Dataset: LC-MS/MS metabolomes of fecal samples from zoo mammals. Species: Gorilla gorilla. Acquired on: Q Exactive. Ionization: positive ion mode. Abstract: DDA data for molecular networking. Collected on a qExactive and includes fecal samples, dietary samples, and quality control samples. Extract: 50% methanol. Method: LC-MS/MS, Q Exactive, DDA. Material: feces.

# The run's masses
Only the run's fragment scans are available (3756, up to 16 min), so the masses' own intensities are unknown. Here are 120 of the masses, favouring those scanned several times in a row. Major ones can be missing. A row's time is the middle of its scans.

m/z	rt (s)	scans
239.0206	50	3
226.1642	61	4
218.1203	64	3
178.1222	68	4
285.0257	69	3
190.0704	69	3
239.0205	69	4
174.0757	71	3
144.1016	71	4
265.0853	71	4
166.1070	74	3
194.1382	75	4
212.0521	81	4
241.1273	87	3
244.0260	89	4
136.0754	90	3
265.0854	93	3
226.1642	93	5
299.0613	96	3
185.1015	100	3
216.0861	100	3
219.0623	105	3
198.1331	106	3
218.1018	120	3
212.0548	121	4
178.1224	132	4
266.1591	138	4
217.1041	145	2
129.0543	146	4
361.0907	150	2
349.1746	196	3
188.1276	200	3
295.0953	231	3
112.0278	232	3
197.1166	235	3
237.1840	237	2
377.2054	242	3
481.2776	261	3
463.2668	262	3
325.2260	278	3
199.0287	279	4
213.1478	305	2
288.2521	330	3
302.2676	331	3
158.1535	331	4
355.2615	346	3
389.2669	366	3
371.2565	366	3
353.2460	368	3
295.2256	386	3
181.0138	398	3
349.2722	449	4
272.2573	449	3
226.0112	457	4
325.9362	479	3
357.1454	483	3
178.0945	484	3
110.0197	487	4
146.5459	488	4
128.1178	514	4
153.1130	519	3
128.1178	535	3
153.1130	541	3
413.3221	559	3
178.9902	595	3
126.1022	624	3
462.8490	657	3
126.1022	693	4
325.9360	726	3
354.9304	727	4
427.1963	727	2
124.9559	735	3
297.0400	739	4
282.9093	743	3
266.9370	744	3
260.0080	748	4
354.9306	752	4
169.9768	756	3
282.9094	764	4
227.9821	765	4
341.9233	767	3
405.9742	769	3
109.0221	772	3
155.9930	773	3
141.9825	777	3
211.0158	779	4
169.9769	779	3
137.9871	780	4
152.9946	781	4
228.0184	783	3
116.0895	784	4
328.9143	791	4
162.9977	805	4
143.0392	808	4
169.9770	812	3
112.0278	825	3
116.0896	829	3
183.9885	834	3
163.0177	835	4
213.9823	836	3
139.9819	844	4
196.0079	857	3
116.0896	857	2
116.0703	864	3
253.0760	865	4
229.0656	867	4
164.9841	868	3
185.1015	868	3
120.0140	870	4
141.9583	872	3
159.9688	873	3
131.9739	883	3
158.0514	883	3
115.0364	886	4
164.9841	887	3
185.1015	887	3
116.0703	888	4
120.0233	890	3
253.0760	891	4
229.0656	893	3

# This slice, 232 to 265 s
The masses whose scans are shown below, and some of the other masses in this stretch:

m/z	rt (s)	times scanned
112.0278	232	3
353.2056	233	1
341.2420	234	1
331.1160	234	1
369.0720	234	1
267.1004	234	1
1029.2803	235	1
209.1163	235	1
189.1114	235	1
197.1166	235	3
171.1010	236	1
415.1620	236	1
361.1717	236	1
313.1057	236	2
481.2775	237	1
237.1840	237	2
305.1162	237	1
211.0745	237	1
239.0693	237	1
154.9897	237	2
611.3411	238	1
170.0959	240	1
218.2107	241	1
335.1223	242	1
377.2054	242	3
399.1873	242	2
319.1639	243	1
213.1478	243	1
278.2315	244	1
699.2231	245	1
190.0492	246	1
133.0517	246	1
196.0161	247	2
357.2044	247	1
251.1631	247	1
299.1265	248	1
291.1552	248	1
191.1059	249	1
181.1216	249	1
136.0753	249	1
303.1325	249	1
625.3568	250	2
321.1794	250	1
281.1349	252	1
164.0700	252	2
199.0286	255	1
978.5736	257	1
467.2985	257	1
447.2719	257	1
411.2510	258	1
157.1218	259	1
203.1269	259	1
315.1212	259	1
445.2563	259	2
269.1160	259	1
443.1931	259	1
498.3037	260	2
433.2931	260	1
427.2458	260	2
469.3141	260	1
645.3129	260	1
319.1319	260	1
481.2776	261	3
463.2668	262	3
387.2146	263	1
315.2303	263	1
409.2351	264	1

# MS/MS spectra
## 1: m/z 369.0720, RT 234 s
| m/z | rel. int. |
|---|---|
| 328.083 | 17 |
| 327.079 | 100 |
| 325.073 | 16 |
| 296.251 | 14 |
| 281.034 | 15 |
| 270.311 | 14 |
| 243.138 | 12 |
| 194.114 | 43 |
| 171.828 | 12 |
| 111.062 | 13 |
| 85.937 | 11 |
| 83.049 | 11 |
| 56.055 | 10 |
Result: Tentative composition C18H18KO6+. This ion alone may not settle the call.

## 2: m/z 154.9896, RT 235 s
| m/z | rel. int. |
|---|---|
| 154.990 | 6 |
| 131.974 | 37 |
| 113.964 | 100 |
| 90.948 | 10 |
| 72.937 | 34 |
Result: Likely inorganic or metal-containing ion.

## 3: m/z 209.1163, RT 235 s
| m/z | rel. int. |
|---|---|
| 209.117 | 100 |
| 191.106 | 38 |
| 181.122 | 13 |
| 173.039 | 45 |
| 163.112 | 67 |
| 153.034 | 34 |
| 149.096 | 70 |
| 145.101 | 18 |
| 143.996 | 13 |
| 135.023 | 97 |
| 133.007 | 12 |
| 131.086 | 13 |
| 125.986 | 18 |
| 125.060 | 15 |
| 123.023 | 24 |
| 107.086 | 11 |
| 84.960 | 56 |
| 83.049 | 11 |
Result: The ion is C12H17O3+.

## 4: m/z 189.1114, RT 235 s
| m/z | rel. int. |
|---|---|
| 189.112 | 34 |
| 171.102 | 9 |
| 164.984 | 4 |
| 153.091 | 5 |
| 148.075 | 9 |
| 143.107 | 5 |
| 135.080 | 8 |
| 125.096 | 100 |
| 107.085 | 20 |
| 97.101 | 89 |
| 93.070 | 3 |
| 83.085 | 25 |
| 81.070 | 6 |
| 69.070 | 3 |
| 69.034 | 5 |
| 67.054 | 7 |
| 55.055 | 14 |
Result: C9H16O4, seen as [M+H]+. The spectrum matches Azelaic acid, O=C(O)CCCCCCCC(=O)O (MSI level 2). Shorthand FA 9:1;O2. Compound class: Lipids and lipid-like molecules > Fatty Acyls.

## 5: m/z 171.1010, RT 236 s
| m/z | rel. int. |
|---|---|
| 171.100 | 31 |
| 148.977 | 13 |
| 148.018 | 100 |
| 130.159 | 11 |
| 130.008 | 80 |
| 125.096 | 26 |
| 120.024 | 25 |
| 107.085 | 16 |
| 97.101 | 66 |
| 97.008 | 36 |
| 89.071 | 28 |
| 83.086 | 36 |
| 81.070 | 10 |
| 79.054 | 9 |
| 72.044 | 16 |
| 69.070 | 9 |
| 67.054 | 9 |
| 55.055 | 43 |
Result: Appears at about the same time as scan 4, and together they fit one molecule, C9H16O4, as [M+H]+ there and [M+H-H2O]+ here. The ion is then C9H15O3+.

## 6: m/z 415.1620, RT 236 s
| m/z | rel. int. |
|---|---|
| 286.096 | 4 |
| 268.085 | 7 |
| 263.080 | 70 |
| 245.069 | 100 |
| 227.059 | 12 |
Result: [M+K]+ of C20H28N2O5; probably Enalapril, CCOC(=O)C(CCc1ccccc1)NC(C)C(=O)N1CCCC1C(=O)O or a near isomer. This ion alone may not settle the call.

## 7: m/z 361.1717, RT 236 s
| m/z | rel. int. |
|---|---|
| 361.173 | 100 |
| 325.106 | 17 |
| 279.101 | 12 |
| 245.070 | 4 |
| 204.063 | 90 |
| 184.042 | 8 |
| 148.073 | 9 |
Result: Tentative composition C17H26N2NaO5+. This ion alone may not settle the call.

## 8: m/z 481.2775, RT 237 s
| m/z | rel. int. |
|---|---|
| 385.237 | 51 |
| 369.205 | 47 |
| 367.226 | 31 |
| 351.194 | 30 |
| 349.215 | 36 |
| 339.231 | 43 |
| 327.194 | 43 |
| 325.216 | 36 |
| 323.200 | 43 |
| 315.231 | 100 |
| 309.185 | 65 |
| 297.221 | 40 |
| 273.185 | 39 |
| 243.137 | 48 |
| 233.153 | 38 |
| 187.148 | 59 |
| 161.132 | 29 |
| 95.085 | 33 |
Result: Tentative composition C26H41O8+.

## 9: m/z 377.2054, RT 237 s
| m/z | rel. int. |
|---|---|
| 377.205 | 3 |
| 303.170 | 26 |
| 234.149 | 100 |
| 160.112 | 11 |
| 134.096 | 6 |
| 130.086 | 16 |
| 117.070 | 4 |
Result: Assigned product ions: 303.170 C17H23N2O3+, 234.149 C14H20NO2+, 160.112 C11H14N+, 130.086 C6H12NO2+. Enalapril, C20H28N2O5, [M+H]+, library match (level 2). SMILES CCOC(=O)C(CCc1ccccc1)NC(C)C(=O)N1CCCC1C(=O)O. Class: Organic acids and derivatives > Carboxylic acids and derivatives.

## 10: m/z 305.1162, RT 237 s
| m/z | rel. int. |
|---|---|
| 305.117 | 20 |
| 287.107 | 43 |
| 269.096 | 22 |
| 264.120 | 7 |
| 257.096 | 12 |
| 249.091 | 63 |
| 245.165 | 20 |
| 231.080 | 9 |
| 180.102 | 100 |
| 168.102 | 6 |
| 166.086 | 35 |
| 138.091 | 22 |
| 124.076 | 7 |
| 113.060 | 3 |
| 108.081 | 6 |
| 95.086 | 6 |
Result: Candidate ion formulas, none certain: C12H21N2O5S+, score 0.44. Mass differences fit H2O to 287.107, 2 H2O to 269.096. Low-mass fragments fit 138.091 C8H12NO+, 124.076 C7H10NO+, 108.081 C7H10N+, 95.086 C7H11+.

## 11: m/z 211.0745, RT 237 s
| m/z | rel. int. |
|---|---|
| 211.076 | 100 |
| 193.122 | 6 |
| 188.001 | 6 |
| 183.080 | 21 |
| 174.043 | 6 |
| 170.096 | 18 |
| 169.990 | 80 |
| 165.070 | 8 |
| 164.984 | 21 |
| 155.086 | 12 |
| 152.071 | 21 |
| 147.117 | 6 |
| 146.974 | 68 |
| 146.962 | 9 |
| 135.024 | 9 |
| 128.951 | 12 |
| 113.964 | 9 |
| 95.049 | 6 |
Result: Tentative composition C14H11O2+. This scan alone may not settle the call. Much of the strong signal is not assigned to this ion.

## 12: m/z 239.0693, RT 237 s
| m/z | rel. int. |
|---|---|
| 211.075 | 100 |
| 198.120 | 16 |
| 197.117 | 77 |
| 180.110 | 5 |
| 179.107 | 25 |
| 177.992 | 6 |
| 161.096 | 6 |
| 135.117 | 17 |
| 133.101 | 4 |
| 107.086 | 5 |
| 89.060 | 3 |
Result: Tentative composition C15H11O3+. Much of the strong signal is not assigned to this ion.

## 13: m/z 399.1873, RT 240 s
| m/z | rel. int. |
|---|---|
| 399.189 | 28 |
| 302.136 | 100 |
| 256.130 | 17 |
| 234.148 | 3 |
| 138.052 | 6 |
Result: Appears at about the same time as scan 9, and the two masses fit one molecule, C20H28N2O5, as [M+H]+ there and [M+Na]+ here. [M+Na]+ of Enalapril (C20H28N2O5); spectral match. CCOC(=O)C(CCc1ccccc1)NC(C)C(=O)N1CCCC1C(=O)O. (Organic acids and derivatives / Carboxylic acids and derivatives)

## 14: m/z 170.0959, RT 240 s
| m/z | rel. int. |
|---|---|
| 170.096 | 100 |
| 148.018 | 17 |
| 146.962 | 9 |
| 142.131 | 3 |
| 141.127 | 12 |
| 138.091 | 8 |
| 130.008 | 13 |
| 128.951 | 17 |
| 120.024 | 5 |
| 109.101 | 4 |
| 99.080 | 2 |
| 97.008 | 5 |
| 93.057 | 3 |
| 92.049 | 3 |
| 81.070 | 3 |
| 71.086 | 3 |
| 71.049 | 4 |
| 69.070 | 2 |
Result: Fragment formulas: 92.049 C6H6N+, 81.070 C6H9+. Tentative composition C12H12N+.

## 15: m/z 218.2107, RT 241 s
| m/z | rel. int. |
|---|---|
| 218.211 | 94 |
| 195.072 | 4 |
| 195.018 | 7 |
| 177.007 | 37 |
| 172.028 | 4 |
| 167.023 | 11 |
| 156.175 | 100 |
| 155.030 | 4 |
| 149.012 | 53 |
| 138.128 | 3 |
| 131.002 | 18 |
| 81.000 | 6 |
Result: Ion C12H28NO2+, likely [M+H]+ of C12H27NO2; structure open.

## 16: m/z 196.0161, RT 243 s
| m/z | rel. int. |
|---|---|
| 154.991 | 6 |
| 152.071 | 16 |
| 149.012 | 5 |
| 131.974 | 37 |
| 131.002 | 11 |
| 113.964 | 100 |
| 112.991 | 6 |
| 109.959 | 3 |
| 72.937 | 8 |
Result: Reads as iron adduct ion (FeC6H10N3O+).

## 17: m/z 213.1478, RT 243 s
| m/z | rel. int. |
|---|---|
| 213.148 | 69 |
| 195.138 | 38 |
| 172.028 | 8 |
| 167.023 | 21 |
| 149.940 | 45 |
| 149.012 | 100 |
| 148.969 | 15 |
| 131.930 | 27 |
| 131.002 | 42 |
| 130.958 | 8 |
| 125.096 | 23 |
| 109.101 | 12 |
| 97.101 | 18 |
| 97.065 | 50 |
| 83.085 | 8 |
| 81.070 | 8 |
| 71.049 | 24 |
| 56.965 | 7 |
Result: Peaks explained: 195.138 C12H19O2+, 97.065 C6H9O+. The ion is C12H21O3+. Much of the strong signal is not assigned to this ion.

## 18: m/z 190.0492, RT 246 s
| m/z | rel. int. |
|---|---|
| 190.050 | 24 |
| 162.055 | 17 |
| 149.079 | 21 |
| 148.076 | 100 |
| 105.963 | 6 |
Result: The ion is C10H8NO3+. Much of the strong signal is not assigned to this ion.

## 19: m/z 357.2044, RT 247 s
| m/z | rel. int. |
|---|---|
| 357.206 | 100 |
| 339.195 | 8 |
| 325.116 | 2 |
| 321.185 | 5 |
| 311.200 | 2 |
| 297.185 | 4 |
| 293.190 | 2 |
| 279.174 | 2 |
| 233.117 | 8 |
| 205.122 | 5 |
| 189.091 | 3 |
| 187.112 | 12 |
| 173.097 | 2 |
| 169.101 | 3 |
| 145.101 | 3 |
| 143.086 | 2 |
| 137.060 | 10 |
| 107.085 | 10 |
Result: Level 4: C22H29O4+.

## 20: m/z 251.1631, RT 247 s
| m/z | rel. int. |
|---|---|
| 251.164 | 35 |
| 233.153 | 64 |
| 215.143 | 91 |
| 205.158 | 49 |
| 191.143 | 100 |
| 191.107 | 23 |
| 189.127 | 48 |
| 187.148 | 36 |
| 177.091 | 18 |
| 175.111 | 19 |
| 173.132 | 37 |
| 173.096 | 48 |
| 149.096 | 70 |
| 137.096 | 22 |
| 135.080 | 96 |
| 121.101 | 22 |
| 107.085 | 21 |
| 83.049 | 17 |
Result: Assigned product ions: 215.143 C15H19O+, 191.143 C13H19O+, 135.080 C9H11O+. Level 3: related to the [M+H-H2O]+ ion of 5-hydroxyculmorin, CC1(C)C(O)CCC2(C)C3C(O)CC2(C)C(O)C31, with +O -H2 (+13.9793 Da). That gives C15H23O3+. The formula is firmer than the structure.

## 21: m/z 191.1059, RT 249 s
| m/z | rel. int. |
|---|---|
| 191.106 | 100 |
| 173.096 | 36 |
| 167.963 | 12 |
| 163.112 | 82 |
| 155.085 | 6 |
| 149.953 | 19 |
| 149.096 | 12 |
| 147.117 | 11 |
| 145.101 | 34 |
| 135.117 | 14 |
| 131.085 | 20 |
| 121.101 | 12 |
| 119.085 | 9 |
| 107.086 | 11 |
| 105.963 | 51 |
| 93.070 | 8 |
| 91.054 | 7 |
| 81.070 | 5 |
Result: The ion is C12H15O2+.

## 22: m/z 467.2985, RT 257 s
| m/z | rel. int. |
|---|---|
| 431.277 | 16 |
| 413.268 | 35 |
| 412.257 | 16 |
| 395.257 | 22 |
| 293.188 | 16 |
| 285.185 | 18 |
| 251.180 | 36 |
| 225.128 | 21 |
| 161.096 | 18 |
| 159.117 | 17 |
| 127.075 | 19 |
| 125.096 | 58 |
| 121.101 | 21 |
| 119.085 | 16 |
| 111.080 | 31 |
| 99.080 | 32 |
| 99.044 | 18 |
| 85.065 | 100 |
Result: Assigned ions: 251.180 C19H23+, 125.096 C8H13O+, 85.065 C5H9O+. Tentative composition C26H43O7+.

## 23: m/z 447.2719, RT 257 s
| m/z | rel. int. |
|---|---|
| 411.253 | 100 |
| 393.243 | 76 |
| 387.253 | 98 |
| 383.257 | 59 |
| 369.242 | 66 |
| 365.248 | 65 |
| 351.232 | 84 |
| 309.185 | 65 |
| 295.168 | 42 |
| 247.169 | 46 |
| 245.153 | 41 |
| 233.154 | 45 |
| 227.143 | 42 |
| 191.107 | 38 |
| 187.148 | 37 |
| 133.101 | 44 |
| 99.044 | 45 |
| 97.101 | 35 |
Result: The ion is C26H39O6+.

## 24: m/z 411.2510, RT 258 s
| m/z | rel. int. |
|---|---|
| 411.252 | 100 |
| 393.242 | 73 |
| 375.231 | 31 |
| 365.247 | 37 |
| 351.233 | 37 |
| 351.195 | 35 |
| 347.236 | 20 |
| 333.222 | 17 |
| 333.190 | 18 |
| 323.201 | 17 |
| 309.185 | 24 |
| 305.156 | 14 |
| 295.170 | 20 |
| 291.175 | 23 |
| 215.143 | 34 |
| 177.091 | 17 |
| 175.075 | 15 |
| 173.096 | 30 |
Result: The ion is C26H35O4+.

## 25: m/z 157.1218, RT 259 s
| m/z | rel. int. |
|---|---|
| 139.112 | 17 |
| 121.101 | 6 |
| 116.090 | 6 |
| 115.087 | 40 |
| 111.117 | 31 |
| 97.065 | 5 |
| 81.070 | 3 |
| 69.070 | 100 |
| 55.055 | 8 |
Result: Ion C9H17O2+, likely [M+H]+ of C9H16O2; structure open. Likely class: Lactones.
Candidates for C9H16O2 [M+H]+, with the chance of each: Delta-nonalactone, CCCCC1CCCC(=O)O1 (0.05); 5-butan-2-yl-3-methyloxolan-2-one, CCC(C)C1CC(C)C(=O)O1 (0.04); 3-methyl-6-propyloxan-2-one, CCCC1CCC(C)C(=O)O1 (0.04); 7-ethyl-3-methyloxepan-2-one, CCC1CCCC(C)C(=O)O1 (0.04); something else (0.83)

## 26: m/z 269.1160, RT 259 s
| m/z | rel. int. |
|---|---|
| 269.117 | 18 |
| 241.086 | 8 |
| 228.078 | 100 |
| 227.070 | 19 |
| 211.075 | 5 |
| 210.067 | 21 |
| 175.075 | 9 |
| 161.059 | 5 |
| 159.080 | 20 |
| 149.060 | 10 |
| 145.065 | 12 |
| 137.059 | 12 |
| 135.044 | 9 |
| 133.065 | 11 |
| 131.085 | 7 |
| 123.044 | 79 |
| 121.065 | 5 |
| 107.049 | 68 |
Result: Peaks explained: 227.070 C14H11O3+, 159.080 C11H11O+, 145.065 C10H9O+, 137.059 C8H9O2+, 123.044 C7H7O2+, 107.049 C7H7O+. The ion is C17H17O3+.

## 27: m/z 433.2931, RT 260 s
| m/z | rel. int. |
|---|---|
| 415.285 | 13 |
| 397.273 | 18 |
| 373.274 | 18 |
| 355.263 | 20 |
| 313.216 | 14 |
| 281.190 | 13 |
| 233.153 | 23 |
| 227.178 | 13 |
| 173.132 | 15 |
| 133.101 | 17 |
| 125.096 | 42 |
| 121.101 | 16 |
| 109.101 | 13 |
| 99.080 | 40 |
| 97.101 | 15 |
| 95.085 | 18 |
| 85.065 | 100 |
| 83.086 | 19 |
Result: The ion is C26H41O5+.

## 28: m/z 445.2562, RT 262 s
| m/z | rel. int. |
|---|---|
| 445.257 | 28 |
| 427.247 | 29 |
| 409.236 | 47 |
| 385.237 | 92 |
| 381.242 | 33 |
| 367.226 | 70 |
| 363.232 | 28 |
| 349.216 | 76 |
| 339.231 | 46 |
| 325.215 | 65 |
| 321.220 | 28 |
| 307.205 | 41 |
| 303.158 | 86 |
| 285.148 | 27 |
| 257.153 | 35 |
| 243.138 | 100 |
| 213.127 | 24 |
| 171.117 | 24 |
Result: The ion is C26H37O6+.

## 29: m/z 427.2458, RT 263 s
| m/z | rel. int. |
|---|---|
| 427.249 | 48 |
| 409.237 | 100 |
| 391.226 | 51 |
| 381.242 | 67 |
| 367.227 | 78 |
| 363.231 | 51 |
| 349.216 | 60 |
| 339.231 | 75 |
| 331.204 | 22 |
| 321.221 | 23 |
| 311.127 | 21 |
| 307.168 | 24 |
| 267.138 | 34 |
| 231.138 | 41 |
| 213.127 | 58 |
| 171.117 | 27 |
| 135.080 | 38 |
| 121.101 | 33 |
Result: The ion is C26H35O5+.

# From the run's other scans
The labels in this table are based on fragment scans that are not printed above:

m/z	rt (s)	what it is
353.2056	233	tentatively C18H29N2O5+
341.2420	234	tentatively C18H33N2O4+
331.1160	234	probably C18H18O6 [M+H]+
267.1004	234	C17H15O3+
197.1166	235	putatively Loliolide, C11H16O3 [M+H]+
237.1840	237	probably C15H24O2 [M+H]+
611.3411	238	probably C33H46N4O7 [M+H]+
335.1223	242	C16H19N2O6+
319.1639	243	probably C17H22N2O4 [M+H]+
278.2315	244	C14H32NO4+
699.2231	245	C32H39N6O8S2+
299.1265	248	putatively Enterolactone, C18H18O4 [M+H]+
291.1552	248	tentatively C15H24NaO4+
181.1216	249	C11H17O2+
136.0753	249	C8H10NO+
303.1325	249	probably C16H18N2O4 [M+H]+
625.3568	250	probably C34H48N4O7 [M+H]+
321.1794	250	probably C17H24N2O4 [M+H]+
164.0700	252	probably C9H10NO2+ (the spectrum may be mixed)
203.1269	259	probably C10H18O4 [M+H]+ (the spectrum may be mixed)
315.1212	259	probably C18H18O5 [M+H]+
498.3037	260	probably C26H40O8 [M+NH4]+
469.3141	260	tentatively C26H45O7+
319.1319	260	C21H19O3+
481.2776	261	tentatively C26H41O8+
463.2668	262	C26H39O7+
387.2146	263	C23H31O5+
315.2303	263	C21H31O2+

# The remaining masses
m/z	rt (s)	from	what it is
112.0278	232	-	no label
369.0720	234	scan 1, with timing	probably [M+K]+ of the molecule that gives 331.1160 (C18H18O6)
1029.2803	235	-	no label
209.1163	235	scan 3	probably C12H17O3+
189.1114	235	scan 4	putatively Azelaic acid, C9H16O4 [M+H]+
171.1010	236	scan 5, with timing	probably [M+H-H2O]+ of the molecule that gives 189.1114 (putatively Azelaic acid)
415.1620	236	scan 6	likely Enalapril or an isomer, C20H28N2O5 [M+K]+
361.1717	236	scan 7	tentatively C17H26N2NaO5+
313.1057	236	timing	probably [M+H-H2O]+ of the molecule that gives 331.1160 (C18H18O6)
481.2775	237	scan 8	tentatively C26H41O8+
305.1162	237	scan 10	no label
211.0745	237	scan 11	tentatively C14H11O2+ (the spectrum may be mixed)
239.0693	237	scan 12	tentatively C15H11O3+ (the spectrum may be mixed)
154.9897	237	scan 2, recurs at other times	probably an inorganic or metal-containing ion (perhaps background, or a peak's tail)
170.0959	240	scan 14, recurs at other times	tentatively C12H12N+ (perhaps background, or a peak's tail)
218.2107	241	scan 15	probably C12H27NO2 [M+H]+
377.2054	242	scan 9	putatively Enalapril, C20H28N2O5 [M+H]+
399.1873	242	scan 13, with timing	probably [M+Na]+ of the molecule that gives 377.2054 (putatively Enalapril)
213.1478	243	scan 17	probably C12H21O3+ (the spectrum may be mixed)
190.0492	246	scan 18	probably C10H8NO3+ (the spectrum may be mixed)
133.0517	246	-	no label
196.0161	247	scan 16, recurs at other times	probably an iron adduct ion (perhaps background, or a peak's tail)
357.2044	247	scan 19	C22H29O4+
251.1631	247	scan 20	C15H23O3+
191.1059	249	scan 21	C12H15O2+
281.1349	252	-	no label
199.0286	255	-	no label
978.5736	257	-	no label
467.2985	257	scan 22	tentatively C26H43O7+
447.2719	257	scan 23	C26H39O6+
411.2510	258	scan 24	C26H35O4+
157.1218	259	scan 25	probably C9H16O2 [M+H]+
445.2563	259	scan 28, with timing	probably [M+H-2H2O]+ of the molecule that gives 498.3037 (C26H40O8)
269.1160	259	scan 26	C17H17O3+
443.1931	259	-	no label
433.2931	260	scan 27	C26H41O5+
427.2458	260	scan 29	C26H35O5+
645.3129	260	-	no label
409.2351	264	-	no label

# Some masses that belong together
- At 234 s, 3 masses probably come from one molecule, C18H18O6: 331.1160 [M+H]+, 369.0720 [M+K]+ and 313.1057 [M+H-H2O]+.
- At 235 s, 2 masses probably come from one molecule, putatively Azelaic acid (C9H16O4): 189.1114 [M+H]+ and 171.1010 [M+H-H2O]+.
- At 242 s, 2 masses probably come from one molecule, putatively Enalapril (C20H28N2O5): 377.2054 [M+H]+ and 399.1873 [M+Na]+.
- At 260 s, 2 masses probably come from one molecule, C26H40O8: 498.3037 [M+NH4]+ and 445.2563 [M+H-2H2O]+.